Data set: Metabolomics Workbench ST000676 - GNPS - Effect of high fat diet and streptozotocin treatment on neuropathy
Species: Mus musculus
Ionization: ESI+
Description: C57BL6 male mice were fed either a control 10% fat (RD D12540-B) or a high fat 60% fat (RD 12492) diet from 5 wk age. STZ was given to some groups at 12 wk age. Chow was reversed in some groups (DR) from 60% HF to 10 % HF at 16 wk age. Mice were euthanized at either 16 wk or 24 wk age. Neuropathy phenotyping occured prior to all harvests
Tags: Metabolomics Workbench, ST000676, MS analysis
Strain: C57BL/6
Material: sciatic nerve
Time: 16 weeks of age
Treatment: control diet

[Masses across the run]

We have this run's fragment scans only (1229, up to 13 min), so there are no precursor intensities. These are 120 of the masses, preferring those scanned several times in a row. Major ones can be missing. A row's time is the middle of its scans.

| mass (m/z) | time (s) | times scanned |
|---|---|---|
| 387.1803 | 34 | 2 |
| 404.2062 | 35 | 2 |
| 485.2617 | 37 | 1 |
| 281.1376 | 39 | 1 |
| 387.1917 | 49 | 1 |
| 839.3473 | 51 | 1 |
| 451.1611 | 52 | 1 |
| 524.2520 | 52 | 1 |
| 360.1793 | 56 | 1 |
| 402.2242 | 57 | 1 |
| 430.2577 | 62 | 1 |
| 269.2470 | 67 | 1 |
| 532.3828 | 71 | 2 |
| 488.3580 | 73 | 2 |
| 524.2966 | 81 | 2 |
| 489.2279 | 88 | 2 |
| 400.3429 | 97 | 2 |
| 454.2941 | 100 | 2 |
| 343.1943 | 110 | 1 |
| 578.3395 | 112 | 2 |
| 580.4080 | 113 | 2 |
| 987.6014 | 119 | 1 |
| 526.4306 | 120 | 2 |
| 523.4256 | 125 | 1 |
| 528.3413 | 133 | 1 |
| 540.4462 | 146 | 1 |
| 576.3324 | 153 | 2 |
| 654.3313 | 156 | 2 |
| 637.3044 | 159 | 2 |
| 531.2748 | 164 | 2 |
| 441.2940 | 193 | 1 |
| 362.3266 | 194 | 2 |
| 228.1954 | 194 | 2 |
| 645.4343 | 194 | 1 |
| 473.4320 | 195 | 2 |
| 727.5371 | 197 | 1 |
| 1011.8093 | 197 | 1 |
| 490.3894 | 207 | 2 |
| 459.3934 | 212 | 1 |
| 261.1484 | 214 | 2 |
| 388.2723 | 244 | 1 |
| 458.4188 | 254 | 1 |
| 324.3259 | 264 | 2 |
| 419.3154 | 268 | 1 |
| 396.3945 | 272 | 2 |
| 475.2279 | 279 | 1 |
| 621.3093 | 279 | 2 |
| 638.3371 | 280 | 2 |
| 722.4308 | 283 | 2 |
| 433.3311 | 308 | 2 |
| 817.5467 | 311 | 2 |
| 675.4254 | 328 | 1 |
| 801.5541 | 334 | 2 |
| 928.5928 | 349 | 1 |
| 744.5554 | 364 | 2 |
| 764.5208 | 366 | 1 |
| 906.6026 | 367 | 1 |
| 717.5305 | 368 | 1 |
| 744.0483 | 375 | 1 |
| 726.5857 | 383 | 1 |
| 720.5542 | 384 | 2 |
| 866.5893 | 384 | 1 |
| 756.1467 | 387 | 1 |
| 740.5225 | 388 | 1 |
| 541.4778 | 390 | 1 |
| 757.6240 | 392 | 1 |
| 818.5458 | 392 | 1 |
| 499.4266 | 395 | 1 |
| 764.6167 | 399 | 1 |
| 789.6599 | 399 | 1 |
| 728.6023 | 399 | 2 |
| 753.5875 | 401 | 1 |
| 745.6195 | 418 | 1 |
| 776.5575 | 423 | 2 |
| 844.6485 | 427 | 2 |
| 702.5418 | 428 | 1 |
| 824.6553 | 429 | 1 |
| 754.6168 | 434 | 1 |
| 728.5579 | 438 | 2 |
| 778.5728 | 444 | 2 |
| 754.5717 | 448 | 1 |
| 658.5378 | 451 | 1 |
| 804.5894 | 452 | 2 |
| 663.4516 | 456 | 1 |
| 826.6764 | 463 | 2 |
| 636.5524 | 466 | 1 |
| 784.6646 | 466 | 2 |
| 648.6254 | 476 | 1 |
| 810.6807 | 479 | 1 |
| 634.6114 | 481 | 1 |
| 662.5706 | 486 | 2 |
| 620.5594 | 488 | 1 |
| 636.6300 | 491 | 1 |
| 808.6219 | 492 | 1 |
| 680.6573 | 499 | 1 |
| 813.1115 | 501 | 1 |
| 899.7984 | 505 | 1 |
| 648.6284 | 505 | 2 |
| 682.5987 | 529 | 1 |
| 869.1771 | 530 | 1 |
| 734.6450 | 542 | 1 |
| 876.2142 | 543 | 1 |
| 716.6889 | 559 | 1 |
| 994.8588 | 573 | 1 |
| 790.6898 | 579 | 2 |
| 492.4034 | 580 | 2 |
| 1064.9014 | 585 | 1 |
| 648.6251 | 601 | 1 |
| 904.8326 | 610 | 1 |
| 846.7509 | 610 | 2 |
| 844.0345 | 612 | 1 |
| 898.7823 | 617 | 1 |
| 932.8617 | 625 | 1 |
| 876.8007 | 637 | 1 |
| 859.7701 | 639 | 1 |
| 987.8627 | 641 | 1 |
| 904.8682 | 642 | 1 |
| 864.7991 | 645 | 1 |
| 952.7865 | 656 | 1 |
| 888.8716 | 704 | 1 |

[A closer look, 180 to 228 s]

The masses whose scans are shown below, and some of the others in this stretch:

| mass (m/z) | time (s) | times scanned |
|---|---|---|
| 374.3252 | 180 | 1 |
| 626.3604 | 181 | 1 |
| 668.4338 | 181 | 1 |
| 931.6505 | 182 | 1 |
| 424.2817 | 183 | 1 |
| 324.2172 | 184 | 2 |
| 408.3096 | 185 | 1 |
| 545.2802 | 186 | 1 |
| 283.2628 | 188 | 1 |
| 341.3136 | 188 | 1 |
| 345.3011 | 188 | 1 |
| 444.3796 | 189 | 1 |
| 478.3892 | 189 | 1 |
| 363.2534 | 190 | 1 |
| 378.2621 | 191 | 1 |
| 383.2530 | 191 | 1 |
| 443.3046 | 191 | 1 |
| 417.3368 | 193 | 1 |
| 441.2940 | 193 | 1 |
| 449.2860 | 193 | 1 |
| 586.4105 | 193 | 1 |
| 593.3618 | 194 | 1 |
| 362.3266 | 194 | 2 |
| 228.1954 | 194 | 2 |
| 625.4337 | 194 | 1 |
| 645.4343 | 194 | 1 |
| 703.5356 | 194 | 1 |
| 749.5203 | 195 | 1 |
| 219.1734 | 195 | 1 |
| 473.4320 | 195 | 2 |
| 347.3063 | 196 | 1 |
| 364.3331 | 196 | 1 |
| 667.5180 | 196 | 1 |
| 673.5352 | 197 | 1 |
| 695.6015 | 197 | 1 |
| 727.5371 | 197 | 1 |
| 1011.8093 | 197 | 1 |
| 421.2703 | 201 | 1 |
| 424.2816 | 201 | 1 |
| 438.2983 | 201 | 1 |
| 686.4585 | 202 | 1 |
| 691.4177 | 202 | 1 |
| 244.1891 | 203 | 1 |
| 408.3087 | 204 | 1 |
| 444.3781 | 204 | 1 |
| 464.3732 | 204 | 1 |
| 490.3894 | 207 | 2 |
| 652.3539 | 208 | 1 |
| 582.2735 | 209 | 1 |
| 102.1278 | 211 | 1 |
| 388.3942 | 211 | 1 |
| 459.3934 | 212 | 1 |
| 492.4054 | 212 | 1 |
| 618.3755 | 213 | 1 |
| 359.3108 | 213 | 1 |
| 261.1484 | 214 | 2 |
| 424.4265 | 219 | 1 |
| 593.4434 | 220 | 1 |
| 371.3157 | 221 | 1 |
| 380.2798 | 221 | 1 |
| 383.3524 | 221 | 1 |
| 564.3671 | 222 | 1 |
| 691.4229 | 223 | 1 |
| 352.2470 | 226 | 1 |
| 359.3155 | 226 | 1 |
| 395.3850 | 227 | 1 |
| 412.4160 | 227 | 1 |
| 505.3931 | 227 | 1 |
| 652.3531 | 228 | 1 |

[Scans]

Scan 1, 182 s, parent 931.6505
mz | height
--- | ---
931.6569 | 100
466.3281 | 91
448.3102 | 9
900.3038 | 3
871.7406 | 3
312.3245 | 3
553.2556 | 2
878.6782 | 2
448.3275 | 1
Probably LPE O-18:1, C23H48NO6P, as [2M+H]+. This ion alone may not settle the call.

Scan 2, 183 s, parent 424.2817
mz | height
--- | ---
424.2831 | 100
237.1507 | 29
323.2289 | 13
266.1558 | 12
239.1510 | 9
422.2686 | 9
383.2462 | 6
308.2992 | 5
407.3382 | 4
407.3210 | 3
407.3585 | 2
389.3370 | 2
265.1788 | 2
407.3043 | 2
Ion formula probably C27H38NO3+. A better scan would help confirm this.

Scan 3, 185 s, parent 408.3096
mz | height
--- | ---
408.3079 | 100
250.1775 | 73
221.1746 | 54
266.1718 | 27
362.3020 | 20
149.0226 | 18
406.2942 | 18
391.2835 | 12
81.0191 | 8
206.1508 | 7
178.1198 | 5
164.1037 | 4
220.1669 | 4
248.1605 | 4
Precursor loses NH3 to 391.2835. Ion formula C24H42NO4+; adduct and structure open. A better scan would help confirm this.

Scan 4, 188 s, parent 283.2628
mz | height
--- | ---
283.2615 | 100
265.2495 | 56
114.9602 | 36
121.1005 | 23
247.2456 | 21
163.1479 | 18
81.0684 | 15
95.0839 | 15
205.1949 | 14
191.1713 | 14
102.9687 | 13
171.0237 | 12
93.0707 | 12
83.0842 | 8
Assigned ions: 205.1949 C15H25+, 121.1005 C9H13+, 93.0707 C7H9+. Ion formula C18H35O2+; adduct and structure open.

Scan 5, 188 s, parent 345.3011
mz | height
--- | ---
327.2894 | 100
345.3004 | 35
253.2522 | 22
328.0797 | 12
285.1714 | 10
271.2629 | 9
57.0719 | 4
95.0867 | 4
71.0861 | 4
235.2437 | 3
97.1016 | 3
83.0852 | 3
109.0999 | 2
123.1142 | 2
Precursor loses H2O to 327.2894. Tentatively the lipid MG 17:0 (C20H40O4, [M+H]+).

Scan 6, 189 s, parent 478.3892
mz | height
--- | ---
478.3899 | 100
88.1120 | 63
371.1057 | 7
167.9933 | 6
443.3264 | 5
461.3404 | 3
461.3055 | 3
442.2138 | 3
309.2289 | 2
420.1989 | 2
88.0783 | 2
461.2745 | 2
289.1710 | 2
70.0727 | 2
Ion formula C29H52NO4+; adduct and structure open. A better scan would help confirm this.

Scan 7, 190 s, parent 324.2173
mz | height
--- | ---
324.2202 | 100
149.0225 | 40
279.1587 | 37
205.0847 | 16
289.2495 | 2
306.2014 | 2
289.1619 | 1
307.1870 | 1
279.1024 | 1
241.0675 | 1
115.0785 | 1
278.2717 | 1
Precursor loses C2H7N to 279.1587. Candidate ion formulas, none certain: C18H30NO4+ 0.73.

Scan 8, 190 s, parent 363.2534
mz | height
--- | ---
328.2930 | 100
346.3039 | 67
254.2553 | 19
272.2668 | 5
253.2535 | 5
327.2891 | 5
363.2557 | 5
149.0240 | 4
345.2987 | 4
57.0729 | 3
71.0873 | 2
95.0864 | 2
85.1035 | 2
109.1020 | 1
Ion formula probably C22H35O4+. Much of the strong signal is not assigned to this ion.

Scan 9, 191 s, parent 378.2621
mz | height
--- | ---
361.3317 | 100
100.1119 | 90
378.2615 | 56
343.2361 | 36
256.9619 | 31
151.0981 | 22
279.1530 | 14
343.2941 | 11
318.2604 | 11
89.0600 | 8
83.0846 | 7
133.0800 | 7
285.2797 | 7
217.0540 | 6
Ion formula probably C22H36NO4+. A better scan would help confirm this.

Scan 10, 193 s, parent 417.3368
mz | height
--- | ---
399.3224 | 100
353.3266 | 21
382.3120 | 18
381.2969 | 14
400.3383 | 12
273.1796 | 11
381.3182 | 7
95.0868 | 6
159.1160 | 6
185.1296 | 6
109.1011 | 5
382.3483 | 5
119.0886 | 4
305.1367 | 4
Ion formula probably C27H45O3+. A better scan would help confirm this.

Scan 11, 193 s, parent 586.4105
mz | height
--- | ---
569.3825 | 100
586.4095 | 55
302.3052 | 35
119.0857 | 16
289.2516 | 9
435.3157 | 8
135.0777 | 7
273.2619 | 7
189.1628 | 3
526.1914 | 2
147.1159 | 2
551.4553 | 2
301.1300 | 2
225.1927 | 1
Precursor loses NH3 to 569.3825. Fragments with one fitting formula: 119.0857 C9H11+. Candidate ion formulas, none certain: C35H56NO6+ 0.67. The first would be C35H52O6 as [M+NH4]+.

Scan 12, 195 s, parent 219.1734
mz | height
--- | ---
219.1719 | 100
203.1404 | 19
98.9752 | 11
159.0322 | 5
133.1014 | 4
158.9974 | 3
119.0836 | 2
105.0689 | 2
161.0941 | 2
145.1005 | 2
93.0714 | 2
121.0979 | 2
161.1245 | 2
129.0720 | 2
Fragments with one fitting formula: 145.1005 C11H13+, 133.1014 C10H13+.

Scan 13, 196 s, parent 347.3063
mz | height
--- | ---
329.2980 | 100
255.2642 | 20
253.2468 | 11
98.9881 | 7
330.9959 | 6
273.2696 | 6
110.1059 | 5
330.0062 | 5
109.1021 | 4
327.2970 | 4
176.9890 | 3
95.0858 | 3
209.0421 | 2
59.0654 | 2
Ion formula probably C22H39N2O+. A better scan would help confirm this.

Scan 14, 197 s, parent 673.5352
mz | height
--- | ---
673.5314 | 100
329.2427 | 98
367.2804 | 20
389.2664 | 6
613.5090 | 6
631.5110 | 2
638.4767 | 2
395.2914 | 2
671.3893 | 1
Formula C39H69FN6S ([M+H]+), rings plus double bonds: 8. No structure assigned.

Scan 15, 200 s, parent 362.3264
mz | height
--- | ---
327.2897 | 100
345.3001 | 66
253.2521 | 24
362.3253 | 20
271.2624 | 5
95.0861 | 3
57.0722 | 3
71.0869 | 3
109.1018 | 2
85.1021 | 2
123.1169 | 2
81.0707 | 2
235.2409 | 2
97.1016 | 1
Precursor loses NH3 to 345.3001, H2O + NH3 to 327.2897. Peaks explained: 345.3001 C20H41O4+, 327.2897 C20H39O3+, 271.2624 C17H35O2+, 253.2521 C17H33O+. Probably MG 17:0, C20H40O4, as [M+NH4]+.

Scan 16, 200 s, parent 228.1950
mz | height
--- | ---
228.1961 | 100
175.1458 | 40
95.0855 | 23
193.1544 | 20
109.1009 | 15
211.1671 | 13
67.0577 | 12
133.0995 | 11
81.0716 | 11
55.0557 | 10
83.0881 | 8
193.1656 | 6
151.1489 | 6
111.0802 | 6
Ion formula C13H26NO2+; adduct and structure open. A better scan would help confirm this.

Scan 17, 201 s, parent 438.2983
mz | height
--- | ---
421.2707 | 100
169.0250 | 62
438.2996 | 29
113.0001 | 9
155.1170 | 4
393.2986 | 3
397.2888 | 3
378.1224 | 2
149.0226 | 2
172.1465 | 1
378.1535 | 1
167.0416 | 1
Precursor loses NH3 to 421.2707. Candidate ion formulas, none certain: C21H45NO6P+ 0.45.

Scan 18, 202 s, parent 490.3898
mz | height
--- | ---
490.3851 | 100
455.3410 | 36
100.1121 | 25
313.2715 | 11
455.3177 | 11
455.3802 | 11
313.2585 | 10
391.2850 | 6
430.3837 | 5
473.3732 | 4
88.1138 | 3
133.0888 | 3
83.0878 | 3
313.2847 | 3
Ion formula probably C30H52NO4+. A better scan would help confirm this.

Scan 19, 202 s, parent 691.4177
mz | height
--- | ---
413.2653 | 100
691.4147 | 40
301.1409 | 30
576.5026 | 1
Ion formula C40H60NaO8+; adduct and structure open. A better scan would help confirm this.

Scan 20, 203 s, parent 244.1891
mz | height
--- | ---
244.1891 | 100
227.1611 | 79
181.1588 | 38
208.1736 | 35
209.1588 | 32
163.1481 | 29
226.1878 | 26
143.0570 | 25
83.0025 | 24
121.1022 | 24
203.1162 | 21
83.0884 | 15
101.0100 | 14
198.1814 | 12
Ion formula C13H26NO3+; adduct and structure open. A better scan would help confirm this.

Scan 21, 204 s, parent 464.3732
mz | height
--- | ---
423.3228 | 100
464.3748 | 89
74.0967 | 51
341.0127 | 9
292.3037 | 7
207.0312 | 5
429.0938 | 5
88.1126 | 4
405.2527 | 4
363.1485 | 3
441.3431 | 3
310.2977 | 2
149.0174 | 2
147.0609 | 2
Ion formula probably C28H50NO4+. A better scan would help confirm this.

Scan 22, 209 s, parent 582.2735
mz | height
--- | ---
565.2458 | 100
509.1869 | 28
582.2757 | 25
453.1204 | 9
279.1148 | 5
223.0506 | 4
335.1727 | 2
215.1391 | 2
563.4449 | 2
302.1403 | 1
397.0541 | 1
Precursor loses NH3 to 565.2458. Assigned ions: 565.2458 C29H43O7P2+, 509.1869 C25H35O7P2+. Ion formula probably C29H46NO7P2+.

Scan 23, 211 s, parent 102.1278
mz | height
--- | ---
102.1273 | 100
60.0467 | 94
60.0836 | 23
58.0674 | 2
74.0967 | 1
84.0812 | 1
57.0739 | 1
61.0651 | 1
Ion formula probably C6H16N+.

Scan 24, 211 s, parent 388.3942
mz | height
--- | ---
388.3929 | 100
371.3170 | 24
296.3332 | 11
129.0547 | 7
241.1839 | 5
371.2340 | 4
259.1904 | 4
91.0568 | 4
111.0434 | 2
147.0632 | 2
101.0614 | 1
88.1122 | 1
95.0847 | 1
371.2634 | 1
Ion formula C27H50N+; adduct and structure open.

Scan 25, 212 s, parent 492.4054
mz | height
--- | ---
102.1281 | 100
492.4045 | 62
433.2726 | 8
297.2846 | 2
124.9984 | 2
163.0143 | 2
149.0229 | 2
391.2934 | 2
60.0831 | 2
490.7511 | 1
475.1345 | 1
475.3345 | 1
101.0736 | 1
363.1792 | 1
Ion formula probably C30H54NO4+. A better scan would help confirm this.

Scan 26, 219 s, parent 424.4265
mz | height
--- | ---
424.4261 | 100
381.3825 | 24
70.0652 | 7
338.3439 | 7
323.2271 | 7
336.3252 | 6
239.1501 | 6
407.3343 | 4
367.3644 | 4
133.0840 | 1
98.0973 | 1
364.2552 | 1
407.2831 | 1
Fragments with one fitting formula: 70.0652 C4H8N+. Candidate ion formulas, none certain: C26H54N3O+ 0.13.

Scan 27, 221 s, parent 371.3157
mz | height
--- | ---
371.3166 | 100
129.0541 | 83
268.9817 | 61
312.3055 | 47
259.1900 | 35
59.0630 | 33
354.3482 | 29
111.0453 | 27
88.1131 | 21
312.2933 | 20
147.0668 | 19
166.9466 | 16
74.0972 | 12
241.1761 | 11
Ion formula probably C22H43O4+. A better scan would help confirm this.

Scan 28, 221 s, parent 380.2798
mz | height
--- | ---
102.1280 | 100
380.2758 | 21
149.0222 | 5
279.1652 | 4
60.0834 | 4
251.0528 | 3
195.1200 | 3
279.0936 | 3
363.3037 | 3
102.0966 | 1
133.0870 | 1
Fragments with one fitting formula: 102.1280 C6H16N+. Candidate ion formulas, none certain: C22H38NO4+ 0.71. The first would be C22H37NO4 as [M+H]+.

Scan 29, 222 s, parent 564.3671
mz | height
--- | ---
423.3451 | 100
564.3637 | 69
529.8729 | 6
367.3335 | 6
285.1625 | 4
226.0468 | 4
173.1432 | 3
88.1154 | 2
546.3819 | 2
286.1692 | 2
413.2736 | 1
Assigned product ions: 423.3451 C26H47O4+, 367.3335 C27H43+. Ion formula C28H55NO8P+; adduct and structure open. Likely class: Glycerophospholipids.

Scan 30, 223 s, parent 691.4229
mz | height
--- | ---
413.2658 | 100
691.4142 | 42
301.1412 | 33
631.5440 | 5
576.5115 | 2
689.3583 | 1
Ion formula probably C40H60NaO8+.

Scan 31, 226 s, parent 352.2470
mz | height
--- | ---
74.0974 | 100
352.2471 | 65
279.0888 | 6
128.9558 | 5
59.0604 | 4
Ion formula C20H34NO4+; adduct and structure open. A better scan would help confirm this.

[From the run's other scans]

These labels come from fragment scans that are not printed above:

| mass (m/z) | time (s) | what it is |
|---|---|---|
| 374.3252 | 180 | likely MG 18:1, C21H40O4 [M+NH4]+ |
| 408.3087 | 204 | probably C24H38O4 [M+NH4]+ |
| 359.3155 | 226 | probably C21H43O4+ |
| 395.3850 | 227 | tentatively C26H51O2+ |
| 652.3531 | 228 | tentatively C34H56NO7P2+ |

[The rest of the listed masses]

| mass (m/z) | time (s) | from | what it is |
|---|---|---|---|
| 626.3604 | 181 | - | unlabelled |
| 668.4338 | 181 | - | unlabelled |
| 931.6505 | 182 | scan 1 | likely LPE O-18:1, C23H48NO6P [2M+H]+ |
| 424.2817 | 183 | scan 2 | tentatively C27H38NO3+ |
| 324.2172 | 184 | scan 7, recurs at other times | unlabelled (perhaps background, or a peak's tail) |
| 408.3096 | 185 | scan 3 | probably C24H42NO4+ |
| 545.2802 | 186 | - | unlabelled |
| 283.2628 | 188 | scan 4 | probably C18H35O2+ |
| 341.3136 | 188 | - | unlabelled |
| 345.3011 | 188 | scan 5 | tentatively MG 17:0, C20H40O4 [M+H]+ |
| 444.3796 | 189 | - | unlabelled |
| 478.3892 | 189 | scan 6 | probably C29H52NO4+ |
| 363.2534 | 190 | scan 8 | tentatively C22H35O4+ (the spectrum may be mixed) |
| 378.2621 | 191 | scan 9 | tentatively C22H36NO4+ |
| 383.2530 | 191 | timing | probably [M+K]+ of the molecule that gives 362.3266 (likely MG 17:0) |
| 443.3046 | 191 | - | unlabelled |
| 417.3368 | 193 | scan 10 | tentatively C27H45O3+ |
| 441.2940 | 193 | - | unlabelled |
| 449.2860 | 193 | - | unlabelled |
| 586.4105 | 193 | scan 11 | unlabelled |
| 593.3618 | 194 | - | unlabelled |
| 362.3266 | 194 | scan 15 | likely MG 17:0, C20H40O4 [M+NH4]+ |
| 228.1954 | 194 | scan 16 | probably C13H26NO2+ |
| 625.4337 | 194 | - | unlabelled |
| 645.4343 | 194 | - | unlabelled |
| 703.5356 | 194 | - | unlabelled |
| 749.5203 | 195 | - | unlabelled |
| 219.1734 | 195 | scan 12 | unlabelled |
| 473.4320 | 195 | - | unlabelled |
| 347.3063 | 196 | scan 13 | tentatively C22H39N2O+ |
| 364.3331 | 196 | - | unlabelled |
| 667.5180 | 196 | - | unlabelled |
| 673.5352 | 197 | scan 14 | probably C39H69FN6S [M+H]+ |
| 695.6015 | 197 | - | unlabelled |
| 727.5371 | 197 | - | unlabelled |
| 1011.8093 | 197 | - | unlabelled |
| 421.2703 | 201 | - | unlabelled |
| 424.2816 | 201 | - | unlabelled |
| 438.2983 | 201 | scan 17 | unlabelled |
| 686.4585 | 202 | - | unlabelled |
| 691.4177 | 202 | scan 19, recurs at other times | probably C40H60NaO8+ (perhaps background, or a peak's tail) |
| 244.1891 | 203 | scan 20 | probably C13H26NO3+ |
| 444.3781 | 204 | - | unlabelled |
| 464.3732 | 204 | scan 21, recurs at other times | tentatively C28H50NO4+ (perhaps background, or a peak's tail) |
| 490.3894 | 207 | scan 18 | tentatively C30H52NO4+ |
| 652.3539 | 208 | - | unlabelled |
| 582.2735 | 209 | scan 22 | tentatively C29H46NO7P2+ |
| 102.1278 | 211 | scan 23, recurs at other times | tentatively C6H16N+ (perhaps background, or a peak's tail) |
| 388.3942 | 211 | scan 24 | probably C27H50N+ |
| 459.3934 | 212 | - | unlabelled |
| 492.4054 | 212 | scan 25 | tentatively C30H54NO4+ |
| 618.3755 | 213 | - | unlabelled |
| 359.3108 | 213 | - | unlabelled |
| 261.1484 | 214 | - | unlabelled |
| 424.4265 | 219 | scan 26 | unlabelled |
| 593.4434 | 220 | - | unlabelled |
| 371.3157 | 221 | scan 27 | tentatively C22H43O4+ |
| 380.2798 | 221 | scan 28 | unlabelled |
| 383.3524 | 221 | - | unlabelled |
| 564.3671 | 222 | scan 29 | C28H55NO8P+ |
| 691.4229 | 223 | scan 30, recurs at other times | tentatively C40H60NaO8+ (perhaps background, or a peak's tail) |
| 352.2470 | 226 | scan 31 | probably C20H34NO4+ |
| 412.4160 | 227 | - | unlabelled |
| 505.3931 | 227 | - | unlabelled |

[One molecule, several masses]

- At 194 s, 2 masses probably come from one molecule, likely MG 17:0 (C20H40O4): 362.3266 [M+NH4]+ and 383.2530 [M+K]+.